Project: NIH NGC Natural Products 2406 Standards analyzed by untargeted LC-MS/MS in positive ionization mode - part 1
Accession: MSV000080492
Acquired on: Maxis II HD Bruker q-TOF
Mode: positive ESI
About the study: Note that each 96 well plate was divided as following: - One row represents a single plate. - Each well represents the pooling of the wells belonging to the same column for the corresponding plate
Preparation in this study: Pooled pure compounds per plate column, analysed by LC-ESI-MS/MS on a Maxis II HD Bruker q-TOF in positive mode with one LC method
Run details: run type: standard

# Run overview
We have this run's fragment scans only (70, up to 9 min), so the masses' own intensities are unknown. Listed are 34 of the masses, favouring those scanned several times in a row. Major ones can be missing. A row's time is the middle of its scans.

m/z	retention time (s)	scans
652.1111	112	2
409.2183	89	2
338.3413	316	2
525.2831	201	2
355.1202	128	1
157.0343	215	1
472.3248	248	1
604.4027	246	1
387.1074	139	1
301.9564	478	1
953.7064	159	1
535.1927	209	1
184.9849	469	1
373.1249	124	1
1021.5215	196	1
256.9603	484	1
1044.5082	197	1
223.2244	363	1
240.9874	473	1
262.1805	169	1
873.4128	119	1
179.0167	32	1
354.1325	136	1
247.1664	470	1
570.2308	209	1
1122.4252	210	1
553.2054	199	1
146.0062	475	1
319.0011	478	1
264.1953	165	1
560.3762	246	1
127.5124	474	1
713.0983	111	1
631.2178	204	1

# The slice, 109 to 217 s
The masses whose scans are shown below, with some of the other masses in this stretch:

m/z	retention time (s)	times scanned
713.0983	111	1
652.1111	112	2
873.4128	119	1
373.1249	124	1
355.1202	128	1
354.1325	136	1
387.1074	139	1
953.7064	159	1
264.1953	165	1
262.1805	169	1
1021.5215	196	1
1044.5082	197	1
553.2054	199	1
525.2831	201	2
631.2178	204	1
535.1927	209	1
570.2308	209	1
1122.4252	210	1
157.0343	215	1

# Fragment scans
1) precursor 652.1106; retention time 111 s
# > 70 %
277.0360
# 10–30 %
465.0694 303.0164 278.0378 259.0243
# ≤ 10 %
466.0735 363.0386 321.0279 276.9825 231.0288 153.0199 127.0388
[M+NH4]+ of C27H22O18: Corilagin, O=C(OC1OC2COC(=O)c3cc(O)c(O)c(O)c3-c3c(cc(O)c(O)c3O)C(=O)OC(C2O)C1O)c1cc(O)c(O)c(O)c1, or an isomer much like it. Estimated probability 0.92.
Peaks:
  153.0199 = C7H5O4+
  259.0243 = C13H7O6+
  277.0360 = C13H9O7+
Structure candidates for C27H22O18 [M+NH4]+, most likely first:
  16% Corilagin, O=C(OC1OC2COC(=O)c3cc(O)c(O)c(O)c3-c3c(cc(O)c(O)c3O)C(=O)OC(C2O)C1O)c1cc(O)c(O)c(O)c1
  7% Strictinin, O=C(OC1OC2COC(=O)c3cc(O)c(O)c(O)c3-c3c(cc(O)c(O)c3O)C(=O)OC2C(O)C1O)c1cc(O)c(O)c(O)c1
  5% sanguiin h4, O=C(OC1OC(CO)C(O)C2OC(=O)c3cc(O)c(O)c(O)c3-c3c(cc(O)c(O)c3O)C(=O)OC12)c1cc(O)c(O)c(O)c1
  5% Hippomannin A, O=CC(OC(=O)c1cc(O)c(O)c(O)c1)C(O)C1OC(=O)c2cc(O)c(O)c(O)c2-c2c(cc(O)c(O)c2O)C(=O)OCC1O
  4% O=C(OC(C(=O)CO)C1OC(=O)c2cc(O)c(O)c(O)c2-c2c(cc(O)c(O)c2O)C(=O)OCC1O)c1cc(O)c(O)c(O)c1
  63% not listed

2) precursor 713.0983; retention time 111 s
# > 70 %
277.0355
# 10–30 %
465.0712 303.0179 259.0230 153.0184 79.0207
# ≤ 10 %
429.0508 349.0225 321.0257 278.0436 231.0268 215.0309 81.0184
Likely formula C32H24O19 ([M+H]+, ion C32H25O19+). Estimated probability 0.74.
Peaks:
  153.0184 = C7H5O4+
  231.0268 = C12H7O5+
  259.0230 = C13H7O6+
  277.0355 = C13H9O7+
  321.0257 = C14H9O9+
Structure candidates for C32H24O19 [M+H]+, most likely first:
  15% O=C(OC1C(O)C(C(=O)c2ccco2)OC2COC(=O)c3cc(O)c(O)c(O)c3-c3c(cc(O)c(O)c3O)C(=O)OC21)c1cc(O)c(O)c(O)c1
  85% not listed

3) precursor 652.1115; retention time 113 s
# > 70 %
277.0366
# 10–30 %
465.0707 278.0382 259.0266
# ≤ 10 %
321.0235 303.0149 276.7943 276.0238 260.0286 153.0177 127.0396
Ion formula C27H26NO18+; adduct and structure open. Estimated probability 0.99.
Peaks:
  153.0177 = C7H5O4+
  321.0235 = C14H9O9+

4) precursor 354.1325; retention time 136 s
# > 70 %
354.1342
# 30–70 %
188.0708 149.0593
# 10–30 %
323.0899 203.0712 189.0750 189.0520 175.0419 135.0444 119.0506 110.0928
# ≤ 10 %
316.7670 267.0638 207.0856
Ion formula C20H20NO5+; adduct and structure open. Estimated probability 0.98.
Peaks:
  119.0506 = C8H7O+
  135.0444 = C8H7O2+
  149.0593 = C9H9O2+
  188.0708 = C11H10NO2+
  203.0712 = C12H11O3+
  267.0638 = C16H11O4+
  323.0899 = C19H15O5+
  354.1342 = C20H20NO5+ precursor

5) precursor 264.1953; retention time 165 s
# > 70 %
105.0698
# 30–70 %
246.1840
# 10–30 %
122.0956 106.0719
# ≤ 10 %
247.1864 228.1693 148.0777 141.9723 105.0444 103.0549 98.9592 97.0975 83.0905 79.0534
Likely formula C16H25NO2 ([M+H]+, ion C16H26NO2+). Estimated probability 0.95. Likely class: Fatty Acyls.
Peaks:
  79.0534 = C6H7+
  103.0549 = C8H7+
  105.0698 = C8H9+
  122.0956 = C8H12N+
  246.1840 = C16H24NO+
Structure candidates for C16H25NO2 [M+H]+, most likely first:
  19% CCCCCC(O)CC(=O)NCCc1ccccc1 (in silico)
  81% not listed

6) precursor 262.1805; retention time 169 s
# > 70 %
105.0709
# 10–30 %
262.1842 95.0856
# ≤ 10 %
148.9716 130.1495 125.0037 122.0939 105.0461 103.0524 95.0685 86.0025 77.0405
Best ion formula, uncertain: C16H24NO2+. Estimated probability 0.65.
Peaks:
  95.0856 = C7H11+
  105.0709 = C8H9+

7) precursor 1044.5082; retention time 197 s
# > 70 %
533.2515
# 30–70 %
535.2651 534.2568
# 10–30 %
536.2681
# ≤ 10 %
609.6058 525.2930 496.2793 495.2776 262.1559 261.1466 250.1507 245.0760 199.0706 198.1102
Best ion formula, uncertain: C56H74N3O16+. Another ion of the same compound would help confirm this. Much of the strong signal is not assigned to this ion.

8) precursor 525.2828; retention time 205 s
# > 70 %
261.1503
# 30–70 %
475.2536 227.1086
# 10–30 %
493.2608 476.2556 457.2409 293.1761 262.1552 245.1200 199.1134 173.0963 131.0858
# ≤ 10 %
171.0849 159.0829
Best ion formula, uncertain: C31H41O7+. Estimated probability 0.58.
Peaks:
  131.0858 = C10H11+
  173.0963 = C12H13O+
  199.1134 = C14H15O+
  227.1086 = C15H15O2+
  245.1200 = C15H17O3+
  261.1503 = C16H21O3+
  293.1761 = C17H25O4+
  457.2409 = C30H33O4+
  475.2536 = C30H35O5+
  493.2608 = C30H37O6+
Structure candidates for C31H40O7 [M+H]+, most likely first:
  18% COC1(C)C2=C(CC(C)(CO)C2)C(=O)C2(CCc3c(CCO)c(C)c4c(c3O2)CC(C)(C(=O)O)C4)C12CC2 (in silico)
  82% not listed

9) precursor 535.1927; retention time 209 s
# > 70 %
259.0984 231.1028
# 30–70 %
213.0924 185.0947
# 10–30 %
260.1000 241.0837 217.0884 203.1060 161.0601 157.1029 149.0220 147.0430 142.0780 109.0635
Ion formula C30H31O9+; adduct and structure open. Estimated probability 0.98.
Peaks:
  109.0635 = C7H9O+
  147.0430 = C9H7O2+
  149.0220 = C8H5O3+
  157.1029 = C12H13+
  161.0601 = C10H9O2+
  185.0947 = C13H13O+
  203.1060 = C13H15O2+
  213.0924 = C14H13O2+
  217.0884 = C13H13O3+
  231.1028 = C14H15O3+
  241.0837 = C15H13O3+
  259.0984 = C15H15O4+

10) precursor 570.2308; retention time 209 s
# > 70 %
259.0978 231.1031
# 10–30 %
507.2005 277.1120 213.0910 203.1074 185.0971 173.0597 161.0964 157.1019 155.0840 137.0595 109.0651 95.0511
Ion formula C30H36NO10+; adduct and structure open. Estimated probability 0.97.
Peaks:
  109.0651 = C7H9O+
  137.0595 = C8H9O2+
  155.0840 = C12H11+
  157.1019 = C12H13+
  161.0964 = C11H13O+
  173.0597 = C11H9O2+
  185.0971 = C13H13O+
  203.1074 = C13H15O2+
  213.0910 = C14H13O2+
  231.1031 = C14H15O3+
  259.0978 = C15H15O4+
  507.2005 = C29H31O8+

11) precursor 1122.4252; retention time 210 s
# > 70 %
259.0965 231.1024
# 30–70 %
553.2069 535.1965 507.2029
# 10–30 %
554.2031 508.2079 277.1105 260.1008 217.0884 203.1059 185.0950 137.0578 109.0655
C30H32O10, seen as [2M+NH4]+; assigned to CC(C)=CC(O)C12OC1C(=O)C1=C(C2=O)C2OC(C)C1C1C(C)OC=C3C(=O)C4(C(O)C=C(C)C)OC4C(=O)C321. Another ion of the same compound would help confirm this. Estimated probability 0.92.
Peaks:
  109.0655 = C7H9O+
  185.0950 = C13H13O+
  203.1059 = C13H15O2+
  231.1024 = C14H15O3+
  259.0965 = C15H15O4+

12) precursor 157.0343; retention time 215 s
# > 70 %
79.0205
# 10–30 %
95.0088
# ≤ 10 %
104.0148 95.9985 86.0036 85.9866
Ion formula C4H13O2S2+; adduct and structure open. Estimated probability 0.97.
Peaks:
  79.0205 = C2H7OS+

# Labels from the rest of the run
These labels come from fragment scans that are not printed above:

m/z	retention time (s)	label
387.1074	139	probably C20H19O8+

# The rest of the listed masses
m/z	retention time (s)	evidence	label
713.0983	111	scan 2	probably C32H24O19 [M+H]+
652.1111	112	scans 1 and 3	Corilagin or an isomer, C27H22O18 [M+NH4]+
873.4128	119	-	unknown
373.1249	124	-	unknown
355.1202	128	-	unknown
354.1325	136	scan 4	C20H20NO5+
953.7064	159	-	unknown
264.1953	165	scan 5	probably C16H25NO2 [M+H]+
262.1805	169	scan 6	tentatively C16H24NO2+
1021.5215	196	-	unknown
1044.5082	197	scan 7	tentatively C56H74N3O16+ (the spectrum may be mixed)
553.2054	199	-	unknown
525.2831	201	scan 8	tentatively C31H41O7+
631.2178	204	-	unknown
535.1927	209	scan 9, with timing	probably [M+H-H2O]+ of the molecule that gives 1122.4252 (C30H32O10)
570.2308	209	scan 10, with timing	probably [M+NH4]+ of the molecule that gives 1122.4252 (C30H32O10)
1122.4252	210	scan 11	likely CC(C)=CC(O)C12OC1C(=O)C1=C(C2=O)C2OC(C)C1C1C(C)OC=C3C(=O)C4(C(O)C=C(C)C)OC4C(=O)C321, C30H32O10 [2M+NH4]+
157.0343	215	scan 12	C4H13O2S2+

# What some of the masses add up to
- At 210 s, 3 masses probably come from one molecule, likely CC(C)=CC(O)C12OC1C(=O)C1=C(C2=O)C2OC(C)C1C1C(C)OC=C3C(=O)C4(C(O)C=C(C)C)OC4C(=O)C321 (C30H32O10): 1122.4252 [2M+NH4]+, 570.2308 [M+NH4]+ and 535.1927 [M+H-H2O]+.